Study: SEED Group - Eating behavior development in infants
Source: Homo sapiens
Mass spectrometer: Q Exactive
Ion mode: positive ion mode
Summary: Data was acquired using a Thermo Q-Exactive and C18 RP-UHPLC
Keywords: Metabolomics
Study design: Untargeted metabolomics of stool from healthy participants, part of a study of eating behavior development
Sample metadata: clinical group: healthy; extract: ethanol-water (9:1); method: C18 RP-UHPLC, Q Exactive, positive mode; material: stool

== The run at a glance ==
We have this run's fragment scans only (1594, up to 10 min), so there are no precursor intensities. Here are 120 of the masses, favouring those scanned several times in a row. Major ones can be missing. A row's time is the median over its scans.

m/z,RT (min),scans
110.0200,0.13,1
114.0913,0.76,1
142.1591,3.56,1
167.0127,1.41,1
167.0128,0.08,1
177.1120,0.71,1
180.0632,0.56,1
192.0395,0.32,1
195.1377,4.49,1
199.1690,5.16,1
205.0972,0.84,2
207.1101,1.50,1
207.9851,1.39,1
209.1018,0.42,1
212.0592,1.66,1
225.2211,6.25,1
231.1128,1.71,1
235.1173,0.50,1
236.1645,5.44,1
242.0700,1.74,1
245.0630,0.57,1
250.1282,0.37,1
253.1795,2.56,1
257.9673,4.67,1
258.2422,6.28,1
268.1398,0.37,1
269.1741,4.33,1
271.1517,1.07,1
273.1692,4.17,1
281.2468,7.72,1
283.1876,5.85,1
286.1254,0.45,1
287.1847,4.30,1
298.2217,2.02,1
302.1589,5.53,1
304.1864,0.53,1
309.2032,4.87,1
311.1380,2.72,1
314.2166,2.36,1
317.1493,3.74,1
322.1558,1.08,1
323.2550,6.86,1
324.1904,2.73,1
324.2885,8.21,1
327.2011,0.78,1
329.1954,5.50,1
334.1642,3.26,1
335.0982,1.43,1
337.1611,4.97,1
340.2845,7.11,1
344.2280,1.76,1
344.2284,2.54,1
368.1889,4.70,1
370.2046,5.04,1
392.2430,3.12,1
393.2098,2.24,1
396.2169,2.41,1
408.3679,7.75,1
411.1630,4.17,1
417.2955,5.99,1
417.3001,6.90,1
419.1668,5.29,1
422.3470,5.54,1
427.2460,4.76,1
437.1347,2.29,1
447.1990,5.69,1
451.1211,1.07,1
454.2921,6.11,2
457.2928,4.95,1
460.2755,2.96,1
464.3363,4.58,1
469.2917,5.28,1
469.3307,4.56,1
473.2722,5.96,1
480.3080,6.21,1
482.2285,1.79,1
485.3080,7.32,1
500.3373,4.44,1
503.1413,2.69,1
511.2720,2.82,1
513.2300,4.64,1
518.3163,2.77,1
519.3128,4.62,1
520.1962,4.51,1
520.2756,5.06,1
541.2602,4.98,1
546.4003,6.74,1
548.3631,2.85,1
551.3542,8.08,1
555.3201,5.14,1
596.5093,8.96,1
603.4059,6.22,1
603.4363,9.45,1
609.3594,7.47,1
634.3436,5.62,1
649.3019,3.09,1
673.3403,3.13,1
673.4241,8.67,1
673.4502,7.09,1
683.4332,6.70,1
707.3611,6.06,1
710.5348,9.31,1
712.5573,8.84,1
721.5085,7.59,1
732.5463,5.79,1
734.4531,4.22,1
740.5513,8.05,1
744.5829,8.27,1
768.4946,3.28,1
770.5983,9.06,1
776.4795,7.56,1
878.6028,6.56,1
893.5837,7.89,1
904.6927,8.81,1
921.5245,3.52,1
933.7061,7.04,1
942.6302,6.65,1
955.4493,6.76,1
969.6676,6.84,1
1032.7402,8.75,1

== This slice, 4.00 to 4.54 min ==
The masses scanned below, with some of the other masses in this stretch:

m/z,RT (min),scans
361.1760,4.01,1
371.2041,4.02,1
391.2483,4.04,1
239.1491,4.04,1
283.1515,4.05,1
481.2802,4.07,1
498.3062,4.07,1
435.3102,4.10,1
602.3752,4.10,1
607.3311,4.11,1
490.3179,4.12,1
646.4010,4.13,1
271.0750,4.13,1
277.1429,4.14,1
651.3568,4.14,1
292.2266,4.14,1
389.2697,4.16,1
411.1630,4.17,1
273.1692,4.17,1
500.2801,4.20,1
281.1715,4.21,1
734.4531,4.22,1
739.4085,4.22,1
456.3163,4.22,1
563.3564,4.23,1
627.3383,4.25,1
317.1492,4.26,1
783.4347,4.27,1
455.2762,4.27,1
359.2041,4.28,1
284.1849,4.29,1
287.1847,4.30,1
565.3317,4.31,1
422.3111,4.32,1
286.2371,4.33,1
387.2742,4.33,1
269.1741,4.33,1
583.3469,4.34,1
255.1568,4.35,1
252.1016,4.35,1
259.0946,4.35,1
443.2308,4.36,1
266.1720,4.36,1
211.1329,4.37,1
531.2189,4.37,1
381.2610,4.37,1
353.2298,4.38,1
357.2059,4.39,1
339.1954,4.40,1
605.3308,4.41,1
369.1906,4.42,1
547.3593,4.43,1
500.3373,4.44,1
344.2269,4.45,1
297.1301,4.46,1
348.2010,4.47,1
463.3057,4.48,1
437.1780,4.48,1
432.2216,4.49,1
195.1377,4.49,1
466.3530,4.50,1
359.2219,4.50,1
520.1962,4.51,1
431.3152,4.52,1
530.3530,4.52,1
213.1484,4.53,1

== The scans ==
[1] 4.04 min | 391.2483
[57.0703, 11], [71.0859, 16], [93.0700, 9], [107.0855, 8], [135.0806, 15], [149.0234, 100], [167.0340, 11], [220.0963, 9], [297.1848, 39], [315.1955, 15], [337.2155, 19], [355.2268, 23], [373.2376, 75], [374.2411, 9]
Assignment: The ion is C23H35O5+. Confidence 0.96.
Peak formulas, by exact mass: 57.0703 C4H9+ | 71.0859 C5H11+ | 93.0700 C7H9+ | 107.0855 C8H11+ | 135.0806 C9H11O+ | 149.0234 C8H5O3+ | 167.0340 C8H7O4+ | 297.1848 C20H25O2+ | 315.1955 C20H27O3+ (C3H8O2 lost) | 337.2155 C23H29O2+ (3 H2O lost) | 355.2268 C23H31O3+ (2 H2O lost) | 373.2376 C23H33O4+ (H2O lost)

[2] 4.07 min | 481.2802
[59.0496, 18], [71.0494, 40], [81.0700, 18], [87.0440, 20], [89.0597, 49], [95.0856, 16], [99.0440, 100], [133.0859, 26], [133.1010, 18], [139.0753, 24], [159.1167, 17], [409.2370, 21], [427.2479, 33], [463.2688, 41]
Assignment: C26H41O8+; most likely C26H40O8 as [M+H]+. No structure assigned. Confidence 0.78.
Peak formulas, by exact mass: 59.0496 C3H7O+ | 71.0494 C4H7O+ | 81.0700 C6H9+ | 87.0440 C4H7O2+ | 89.0597 C4H9O2+ | 95.0856 C7H11+ | 99.0440 C5H7O2+ | 139.0753 C8H11O2+ | 159.1167 C12H15+ | 409.2370 C26H33O4+ | 427.2479 C26H35O5+ (3 H2O lost) | 463.2688 C26H39O7+ (H2O lost)

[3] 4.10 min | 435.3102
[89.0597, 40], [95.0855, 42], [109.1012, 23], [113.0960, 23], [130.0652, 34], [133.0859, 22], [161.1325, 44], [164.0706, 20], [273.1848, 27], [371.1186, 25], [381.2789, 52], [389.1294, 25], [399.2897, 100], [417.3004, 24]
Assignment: The ion is C26H43O5+. Confidence 0.99.
Peak formulas, by exact mass: 95.0855 C7H11+ | 109.1012 C8H13+ | 113.0960 C7H13O+ | 161.1325 C12H17+ | 273.1848 C18H25O2+ | 381.2789 C26H37O2+ (3 H2O lost) | 399.2897 C26H39O3+ (2 H2O lost) | 417.3004 C26H41O4+ (H2O lost)

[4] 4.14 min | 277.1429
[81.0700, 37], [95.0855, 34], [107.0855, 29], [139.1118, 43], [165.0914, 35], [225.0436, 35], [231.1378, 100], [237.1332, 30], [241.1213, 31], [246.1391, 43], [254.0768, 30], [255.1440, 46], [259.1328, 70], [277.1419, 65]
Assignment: The ion is C16H21O4+. Confidence 0.97.
Peak formulas, by exact mass: 81.0700 C6H9+ | 95.0855 C7H11+ | 107.0855 C8H11+ | 139.1118 C9H15O+ | 165.0914 C10H13O2+ | 231.1378 C15H19O2+ (CH2O2 lost) | 241.1213 C16H17O2+ (2 H2O lost) | 259.1328 C16H19O3+ (H2O lost) | 277.1419 C16H21O4+ (precursor)

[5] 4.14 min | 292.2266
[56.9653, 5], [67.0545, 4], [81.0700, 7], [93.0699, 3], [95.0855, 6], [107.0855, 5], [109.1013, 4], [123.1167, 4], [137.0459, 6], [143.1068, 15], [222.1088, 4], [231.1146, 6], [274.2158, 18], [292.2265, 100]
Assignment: The ion is C18H30NO2+. Confidence 0.99.
Peak formulas, by exact mass: 67.0545 C5H7+ | 81.0700 C6H9+ | 93.0699 C7H9+ | 95.0855 C7H11+ | 107.0855 C8H11+ | 109.1013 C8H13+ | 123.1167 C9H15+ | 143.1068 C8H15O2+ | 274.2158 C18H28NO+ (H2O lost) | 292.2265 C18H30NO2+ (precursor)

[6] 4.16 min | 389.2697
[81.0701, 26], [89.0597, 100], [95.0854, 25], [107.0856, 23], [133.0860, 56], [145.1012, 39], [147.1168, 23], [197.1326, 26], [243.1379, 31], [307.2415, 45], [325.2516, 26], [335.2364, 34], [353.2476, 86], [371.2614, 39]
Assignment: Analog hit: cholic acid | CC(CCC(=O)O)C1CCC2C3C(O)CC4CC(O)CCC4(C)C3CC(O)C12C | [M+H-H2O]+ | delta -2.0157 | -H2. Ion formula C24H37O4+. The link is tentative.
Peak formulas, by exact mass: 81.0701 C6H9+ | 95.0854 C7H11+ | 107.0856 C8H11+ | 145.1012 C11H13+ | 147.1168 C11H15+ | 197.1326 C15H17+ | 243.1379 C16H19O2+ | 307.2415 C23H31+ | 335.2364 C24H31O+ (3 H2O lost) | 353.2476 C24H33O2+ (2 H2O lost)

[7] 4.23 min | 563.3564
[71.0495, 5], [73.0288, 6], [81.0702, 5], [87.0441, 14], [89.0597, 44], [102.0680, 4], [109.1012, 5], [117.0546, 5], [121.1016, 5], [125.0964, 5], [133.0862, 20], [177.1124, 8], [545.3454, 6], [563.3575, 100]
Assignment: Mass differences fit H2O to 545.3454. Formula candidates: C32H51O8+, score 0.89. Under C32H51O8+: fragments: 545.3454 C32H49O7+, 125.0964 C8H13O+, 121.1016 C9H13+, 117.0546 C5H9O3+, 109.1012 C8H13+, 87.0441 C4H7O2+, 81.0702 C6H9+, 73.0288 C3H5O2+, 71.0495 C4H7O+.

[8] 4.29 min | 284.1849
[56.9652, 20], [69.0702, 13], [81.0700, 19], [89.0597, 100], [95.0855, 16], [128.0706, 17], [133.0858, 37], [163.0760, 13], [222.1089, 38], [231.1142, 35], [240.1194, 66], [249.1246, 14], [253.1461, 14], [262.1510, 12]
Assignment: Best ion formula, uncertain: C15H26NO4+.

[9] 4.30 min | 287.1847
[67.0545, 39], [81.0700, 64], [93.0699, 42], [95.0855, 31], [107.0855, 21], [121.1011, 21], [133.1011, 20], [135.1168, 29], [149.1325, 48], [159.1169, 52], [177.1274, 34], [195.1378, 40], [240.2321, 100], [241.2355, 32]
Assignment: The ion is C15H27O5+. Confidence 0.97.
Peak formulas, by exact mass: 67.0545 C5H7+ | 81.0700 C6H9+ | 93.0699 C7H9+ | 95.0855 C7H11+ | 107.0855 C8H11+ | 121.1011 C9H13+ | 135.1168 C10H15+ | 149.1325 C11H17+ | 159.1169 C12H15+ | 177.1274 C12H17O+ | 195.1378 C12H19O2+ (C3H8O3 lost)

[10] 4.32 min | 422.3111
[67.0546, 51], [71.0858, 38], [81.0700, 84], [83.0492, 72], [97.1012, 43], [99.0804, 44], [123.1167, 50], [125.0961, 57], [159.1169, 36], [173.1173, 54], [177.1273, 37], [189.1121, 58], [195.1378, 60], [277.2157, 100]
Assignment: Probably MG 18:1;O3, C21H40O7, as [M+NH4]+. Confidence 0.84.
Peak formulas, by exact mass: 67.0546 C5H7+ | 71.0858 C5H11+ | 81.0700 C6H9+ | 83.0492 C5H7O+ | 97.1012 C7H13+ | 99.0804 C6H11O+ | 123.1167 C9H15+ | 125.0961 C8H13O+ | 159.1169 C12H15+ | 173.1173 C9H17O3+ | 177.1273 C12H17O+ | 189.1121 C9H17O4+ | 195.1378 C12H19O2+ | 277.2157 C18H29O2+

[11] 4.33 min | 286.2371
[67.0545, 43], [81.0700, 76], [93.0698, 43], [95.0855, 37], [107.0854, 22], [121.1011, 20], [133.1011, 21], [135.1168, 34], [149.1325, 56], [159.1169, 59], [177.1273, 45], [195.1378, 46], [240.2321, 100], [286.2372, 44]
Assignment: Best ion formula, uncertain: C16H32NO3+. Confidence 0.88.
Peak formulas, by exact mass: 67.0545 C5H7+ | 81.0700 C6H9+ | 93.0698 C7H9+ | 95.0855 C7H11+ | 107.0854 C8H11+ | 121.1011 C9H13+ | 135.1168 C10H15+ | 149.1325 C11H17+ | 240.2321 C15H30NO+ (CH2O2 lost) | 286.2372 C16H32NO3+ (precursor)

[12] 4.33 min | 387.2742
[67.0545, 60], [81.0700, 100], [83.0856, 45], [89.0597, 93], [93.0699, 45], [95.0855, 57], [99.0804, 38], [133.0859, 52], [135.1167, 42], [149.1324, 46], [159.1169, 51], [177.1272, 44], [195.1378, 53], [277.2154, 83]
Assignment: Comes out with scan 10, and together they fit one molecule, C21H40O7, as [M+NH4]+ there and [M+H-H2O]+ here. Going by this scan only: Small ions: 159.1169 C12H15+, 149.1324 C11H17+, 135.1167 C10H15+, 95.0855 C7H11+, 93.0699 C7H9+, 89.0597 C4H9O2+, 83.0856 C6H11+, 81.0700 C6H9+, 67.0545 C5H7+.

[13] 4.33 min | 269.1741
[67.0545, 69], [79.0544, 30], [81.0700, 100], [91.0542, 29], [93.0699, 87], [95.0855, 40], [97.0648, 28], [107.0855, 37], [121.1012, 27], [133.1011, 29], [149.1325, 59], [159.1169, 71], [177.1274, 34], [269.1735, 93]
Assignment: The ion is C15H25O4+. Confidence 1.00.
Peak formulas, by exact mass: 67.0545 C5H7+ | 79.0544 C6H7+ | 81.0700 C6H9+ | 91.0542 C7H7+ | 93.0699 C7H9+ | 95.0855 C7H11+ | 97.0648 C6H9O+ | 107.0855 C8H11+ | 121.1012 C9H13+ | 149.1325 C11H17+ | 159.1169 C12H15+ | 177.1274 C12H17O+ (C3H8O3 lost) | 269.1735 C15H25O4+ (precursor)

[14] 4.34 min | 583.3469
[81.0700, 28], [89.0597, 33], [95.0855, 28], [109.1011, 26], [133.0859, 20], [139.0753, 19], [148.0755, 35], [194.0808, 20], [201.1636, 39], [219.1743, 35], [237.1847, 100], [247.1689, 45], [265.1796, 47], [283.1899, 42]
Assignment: Best ion formula, uncertain: C31H51O10+. Confidence 0.63.
Peak formulas, by exact mass: 81.0700 C6H9+ | 89.0597 C4H9O2+ | 95.0855 C7H11+ | 109.1011 C8H13+ | 139.0753 C8H11O2+ | 201.1636 C15H21+ | 219.1743 C15H23O+ | 237.1847 C15H25O2+ | 247.1689 C16H23O2+ | 265.1796 C16H25O3+ | 283.1899 C16H27O4+

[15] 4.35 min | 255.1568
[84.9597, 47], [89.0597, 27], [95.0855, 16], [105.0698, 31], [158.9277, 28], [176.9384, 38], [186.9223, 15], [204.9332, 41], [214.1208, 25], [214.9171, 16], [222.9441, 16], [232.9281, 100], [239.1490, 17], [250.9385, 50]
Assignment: Small ions: 89.0597 C4H9O2+.

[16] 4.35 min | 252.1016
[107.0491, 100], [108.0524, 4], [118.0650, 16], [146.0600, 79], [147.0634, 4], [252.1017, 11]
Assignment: C16H14NO2+; most likely C16H13NO2 as [M+H]+. No structure assigned. Confidence 0.79.
Possible structures for C16H13NO2 [M+H]+ (probability): 0.19 1-[(4-hydroxyphenyl)methyl]indole-3-carbaldehyde, O=Cc1cn(Cc2ccc(O)cc2)c2ccccc12 | 0.81 something else
Peak formulas, by exact mass: 107.0491 C7H7O+ | 118.0650 C8H8N+ | 146.0600 C9H8NO+ | 252.1017 C16H14NO2+ (precursor)

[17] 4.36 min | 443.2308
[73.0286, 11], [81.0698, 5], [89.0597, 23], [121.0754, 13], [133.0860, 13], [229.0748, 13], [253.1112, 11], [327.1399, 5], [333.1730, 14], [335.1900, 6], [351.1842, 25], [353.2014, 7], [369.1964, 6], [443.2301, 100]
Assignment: Small ions: 121.0754 C7H9N2+, 89.0597 C4H9O2+, 81.0698 C6H9+, 73.0286 C3H5O2+.

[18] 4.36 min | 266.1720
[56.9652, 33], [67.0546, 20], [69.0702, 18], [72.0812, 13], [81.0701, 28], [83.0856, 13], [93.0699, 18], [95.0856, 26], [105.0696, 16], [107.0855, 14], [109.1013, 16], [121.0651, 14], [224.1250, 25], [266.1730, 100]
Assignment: Mass differences fit C3H6 to 224.1250. Small ions: 109.1013 C8H13+, 95.0856 C7H11+, 83.0856 C6H11+, 81.0701 C6H9+, 72.0812 C4H10N+, 69.0702 C5H9+, 67.0546 C5H7+.

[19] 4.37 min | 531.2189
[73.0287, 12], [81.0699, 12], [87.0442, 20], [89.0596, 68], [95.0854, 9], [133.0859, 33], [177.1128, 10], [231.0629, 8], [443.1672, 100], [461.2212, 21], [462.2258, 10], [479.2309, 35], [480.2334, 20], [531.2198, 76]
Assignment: Small ions: 95.0854 C7H11+, 89.0596 C4H9O2+, 87.0442 C4H7O2+, 81.0699 C6H9+, 73.0287 C3H5O2+.

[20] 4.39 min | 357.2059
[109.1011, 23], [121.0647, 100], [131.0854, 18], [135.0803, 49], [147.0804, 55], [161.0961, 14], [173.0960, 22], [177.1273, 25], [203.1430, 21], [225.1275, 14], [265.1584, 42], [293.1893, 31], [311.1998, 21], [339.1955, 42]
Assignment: The ion is C22H29O4+. Confidence 1.00. Class: Steroids and steroid derivatives.
Peak formulas, by exact mass: 109.1011 C8H13+ | 121.0647 C8H9O+ | 131.0854 C10H11+ | 135.0803 C9H11O+ | 147.0804 C10H11O+ | 161.0961 C11H13O+ | 173.0960 C12H13O+ | 177.1273 C12H17O+ | 203.1430 C14H19O+ | 225.1275 C16H17O+ | 265.1584 C19H21O+ (C3H8O3 lost) | 293.1893 C21H25O+ (CH2O2 + H2O lost) | 311.1998 C21H27O2+ (CH2O2 lost) | 339.1955 C22H27O3+ (H2O lost)

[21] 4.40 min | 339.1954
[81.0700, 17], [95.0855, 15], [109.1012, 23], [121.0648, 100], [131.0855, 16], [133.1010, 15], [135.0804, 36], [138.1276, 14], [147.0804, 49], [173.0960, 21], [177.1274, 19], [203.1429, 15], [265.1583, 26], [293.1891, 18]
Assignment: The ion is C22H27O3+. Confidence 1.00. Class: Steroids and steroid derivatives.
Peak formulas, by exact mass: 81.0700 C6H9+ | 95.0855 C7H11+ | 109.1012 C8H13+ | 121.0648 C8H9O+ | 131.0855 C10H11+ | 135.0804 C9H11O+ | 147.0804 C10H11O+ | 173.0960 C12H13O+ | 177.1274 C12H17O+ | 203.1429 C14H19O+ | 265.1583 C19H21O+ (C3H6O2 lost) | 293.1891 C21H25O+ (CH2O2 lost)

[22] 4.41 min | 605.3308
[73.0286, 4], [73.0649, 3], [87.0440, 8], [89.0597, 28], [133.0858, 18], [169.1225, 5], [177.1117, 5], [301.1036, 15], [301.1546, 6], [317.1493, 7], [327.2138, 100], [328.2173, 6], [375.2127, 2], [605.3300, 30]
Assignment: Best ion formula, uncertain: C31H50NaO10+. Another ion of the same compound would help confirm this. Confidence 0.61.
Peak formulas, by exact mass: 87.0440 C4H7O2+ | 89.0597 C4H9O2+ | 169.1225 C10H17O2+ | 177.1117 C8H17O4+ | 301.1036 C15H18NaO5+ | 327.2138 C16H32NaO5+ | 605.3300 C31H50NaO10+ (precursor)

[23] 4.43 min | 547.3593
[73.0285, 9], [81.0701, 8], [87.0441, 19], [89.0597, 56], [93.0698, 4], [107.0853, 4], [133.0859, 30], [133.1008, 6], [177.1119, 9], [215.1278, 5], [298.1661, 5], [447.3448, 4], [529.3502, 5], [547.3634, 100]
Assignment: Best ion formula, uncertain: C30H52NaO7+. This spectrum alone may not be enough to confirm it. Confidence 0.63.
Peak formulas, by exact mass: 73.0285 C3H5O2+ | 81.0701 C6H9+ | 87.0441 C4H7O2+ | 93.0698 C7H9+ | 107.0853 C8H11+ | 215.1278 C11H19O4+ | 529.3502 C30H50NaO6+ (H2O lost) | 547.3634 C30H52NaO7+ (precursor)

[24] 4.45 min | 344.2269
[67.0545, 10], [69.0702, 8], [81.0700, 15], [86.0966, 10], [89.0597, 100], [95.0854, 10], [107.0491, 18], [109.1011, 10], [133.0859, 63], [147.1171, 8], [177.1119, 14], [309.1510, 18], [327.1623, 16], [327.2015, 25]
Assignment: Tentatively heptaethylene glycol, OCCOCCOCCOCCOCCOCCOCCO (C14H30O8, [M+NH4]+). Confidence 0.58.
Possible structures for C14H30O8 [M+NH4]+ (probability): 0.58 heptaethylene glycol, OCCOCCOCCOCCOCCOCCOCCO | 0.42 something else
Peak formulas, by exact mass: 67.0545 C5H7+ | 69.0702 C5H9+ | 81.0700 C6H9+ | 89.0597 C4H9O2+ | 95.0854 C7H11+ | 107.0491 C7H7O+ | 109.1011 C8H13+ | 147.1171 C11H15+ | 177.1119 C8H17O4+ | 327.2015 C14H31O8+ (NH3 lost)

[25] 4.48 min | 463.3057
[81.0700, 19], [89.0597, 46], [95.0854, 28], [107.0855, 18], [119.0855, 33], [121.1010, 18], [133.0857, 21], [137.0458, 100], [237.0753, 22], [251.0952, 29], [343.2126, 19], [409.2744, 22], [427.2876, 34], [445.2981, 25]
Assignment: Best ion formula, uncertain: C27H43O6+. Confidence 0.78.
Peak formulas, by exact mass: 81.0700 C6H9+ | 95.0854 C7H11+ | 107.0855 C8H11+ | 119.0855 C9H11+ | 121.1010 C9H13+ | 237.0753 C12H13O5+ | 343.2126 C18H31O6+ | 409.2744 C27H37O3+ (3 H2O lost)

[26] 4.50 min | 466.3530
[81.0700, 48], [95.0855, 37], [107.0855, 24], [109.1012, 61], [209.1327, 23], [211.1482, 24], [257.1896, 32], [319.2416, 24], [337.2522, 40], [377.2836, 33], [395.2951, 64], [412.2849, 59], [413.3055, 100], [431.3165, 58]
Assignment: The ion is C27H48NO5+. Confidence 1.00. Class: Steroids and steroid derivatives.
Peak formulas, by exact mass: 81.0700 C6H9+ | 95.0855 C7H11+ | 107.0855 C8H11+ | 109.1012 C8H13+ | 209.1327 C16H17+ | 211.1482 C16H19+ | 319.2416 C24H31+ | 337.2522 C24H33O+ | 377.2836 C27H37O+ | 395.2951 C27H39O2+ | 413.3055 C27H41O3+ (2 H2O + NH3 lost) | 431.3165 C27H43O4+ (H2O + NH3 lost)

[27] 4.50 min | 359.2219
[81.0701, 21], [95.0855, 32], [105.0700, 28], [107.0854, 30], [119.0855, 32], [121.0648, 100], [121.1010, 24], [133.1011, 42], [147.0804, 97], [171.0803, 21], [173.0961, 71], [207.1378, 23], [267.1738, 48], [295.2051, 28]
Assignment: Formula only (level 4): ion C22H31O4+; adduct uncertain.
Peak formulas, by exact mass: 81.0701 C6H9+ | 95.0855 C7H11+ | 105.0700 C8H9+ | 107.0854 C8H11+ | 119.0855 C9H11+ | 121.0648 C8H9O+ | 121.1010 C9H13+ | 147.0804 C10H11O+ | 171.0803 C12H11O+ | 173.0961 C12H13O+ | 207.1378 C13H19O2+ | 267.1738 C19H23O+ (C3H8O3 lost) | 295.2051 C21H27O+ (CH2O2 + H2O lost)

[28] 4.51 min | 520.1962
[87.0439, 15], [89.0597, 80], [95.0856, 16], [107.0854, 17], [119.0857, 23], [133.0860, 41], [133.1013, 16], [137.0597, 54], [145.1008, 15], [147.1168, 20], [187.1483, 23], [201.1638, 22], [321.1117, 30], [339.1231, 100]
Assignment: Formula candidates: C29H30NO8+, score 0.58. Under C29H30NO8+: fragments: 339.1231 C20H19O5+, 321.1117 C20H17O4+, 201.1638 C15H21+, 187.1483 C14H19+, 147.1168 C11H15+, 145.1008 C11H13+, 137.0597 C8H9O2+, 119.0857 C9H11+, 107.0854 C8H11+, 95.0856 C7H11+, 87.0439 C4H7O2+.

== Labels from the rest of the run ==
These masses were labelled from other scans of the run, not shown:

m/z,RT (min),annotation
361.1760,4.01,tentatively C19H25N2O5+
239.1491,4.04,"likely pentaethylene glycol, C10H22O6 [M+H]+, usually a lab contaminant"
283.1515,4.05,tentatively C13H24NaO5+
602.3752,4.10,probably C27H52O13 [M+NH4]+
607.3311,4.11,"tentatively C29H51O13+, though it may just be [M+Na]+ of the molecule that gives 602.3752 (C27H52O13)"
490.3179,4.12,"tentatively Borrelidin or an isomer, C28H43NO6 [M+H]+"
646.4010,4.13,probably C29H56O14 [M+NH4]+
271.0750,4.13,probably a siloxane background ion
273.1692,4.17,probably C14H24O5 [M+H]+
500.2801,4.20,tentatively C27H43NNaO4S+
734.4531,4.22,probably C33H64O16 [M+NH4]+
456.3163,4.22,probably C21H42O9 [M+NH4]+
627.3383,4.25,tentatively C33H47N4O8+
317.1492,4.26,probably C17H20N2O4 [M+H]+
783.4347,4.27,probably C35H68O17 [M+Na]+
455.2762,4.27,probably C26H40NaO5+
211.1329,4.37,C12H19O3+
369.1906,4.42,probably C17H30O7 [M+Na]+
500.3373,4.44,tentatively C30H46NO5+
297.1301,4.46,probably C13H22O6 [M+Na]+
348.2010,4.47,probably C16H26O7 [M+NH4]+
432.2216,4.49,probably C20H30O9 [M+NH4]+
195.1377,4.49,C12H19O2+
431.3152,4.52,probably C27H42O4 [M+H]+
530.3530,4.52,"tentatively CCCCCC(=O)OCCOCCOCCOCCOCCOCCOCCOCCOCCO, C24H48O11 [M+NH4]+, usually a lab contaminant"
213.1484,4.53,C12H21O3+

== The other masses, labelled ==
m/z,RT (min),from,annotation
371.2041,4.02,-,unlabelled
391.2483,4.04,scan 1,C23H35O5+
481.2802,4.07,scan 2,probably C26H40O8 [M+H]+
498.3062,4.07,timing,probably [M+NH4]+ of the molecule that gives 481.2802 (C26H40O8)
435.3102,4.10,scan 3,C26H43O5+
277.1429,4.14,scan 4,C16H21O4+
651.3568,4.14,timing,probably [M+Na]+ of the molecule that gives 646.4010 (C29H56O14)
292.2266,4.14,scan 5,C18H30NO2+
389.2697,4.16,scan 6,C24H37O4+
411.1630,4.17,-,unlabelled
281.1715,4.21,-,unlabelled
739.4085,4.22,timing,probably [M+Na]+ of the molecule that gives 734.4531 (C33H64O16)
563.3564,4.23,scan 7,unlabelled
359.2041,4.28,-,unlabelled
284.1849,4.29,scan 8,tentatively C15H26NO4+
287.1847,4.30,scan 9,C15H27O5+
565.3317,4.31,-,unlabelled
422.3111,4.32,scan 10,"likely MG 18:1;O3, C21H40O7 [M+NH4]+"
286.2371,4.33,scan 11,tentatively C16H32NO3+
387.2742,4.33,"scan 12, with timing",probably [M+H-H2O]+ of the molecule that gives 422.3111 (likely MG 18:1;O3)
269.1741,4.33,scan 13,C15H25O4+
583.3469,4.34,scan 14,tentatively C31H51O10+
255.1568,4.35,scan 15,unlabelled
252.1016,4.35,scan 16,probably C16H13NO2 [M+H]+
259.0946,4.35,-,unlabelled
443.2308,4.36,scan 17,unlabelled
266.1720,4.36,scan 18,unlabelled
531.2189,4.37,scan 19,unlabelled
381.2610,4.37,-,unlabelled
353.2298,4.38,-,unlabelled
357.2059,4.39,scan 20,C22H29O4+
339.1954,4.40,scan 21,C22H27O3+
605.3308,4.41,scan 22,tentatively C31H50NaO10+
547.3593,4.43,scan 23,tentatively C30H52NaO7+
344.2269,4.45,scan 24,"tentatively heptaethylene glycol, C14H30O8 [M+NH4]+, usually a lab contaminant"
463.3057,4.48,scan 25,tentatively C27H43O6+
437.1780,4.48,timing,probably [M+Na]+ of the molecule that gives 432.2216 (C20H30O9)
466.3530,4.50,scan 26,C27H48NO5+
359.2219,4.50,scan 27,C22H31O4+
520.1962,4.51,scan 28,unlabelled

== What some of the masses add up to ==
- At 4.07 min, 2 masses probably come from one molecule, C26H40O8: 481.2802 [M+H]+ and 498.3062 [M+NH4]+.
- At 4.13 min, 2 masses probably come from one molecule, C29H56O14: 646.4010 [M+NH4]+ and 651.3568 [M+Na]+.
- At 4.22 min, 2 masses probably come from one molecule, C33H64O16: 734.4531 [M+NH4]+ and 739.4085 [M+Na]+.
- At 4.32 min, 2 masses probably come from one molecule, likely MG 18:1;O3 (C21H40O7): 422.3111 [M+NH4]+ and 387.2742 [M+H-H2O]+.
- At 4.49 min, 2 masses probably come from one molecule, C20H30O9: 432.2216 [M+NH4]+ and 437.1780 [M+Na]+.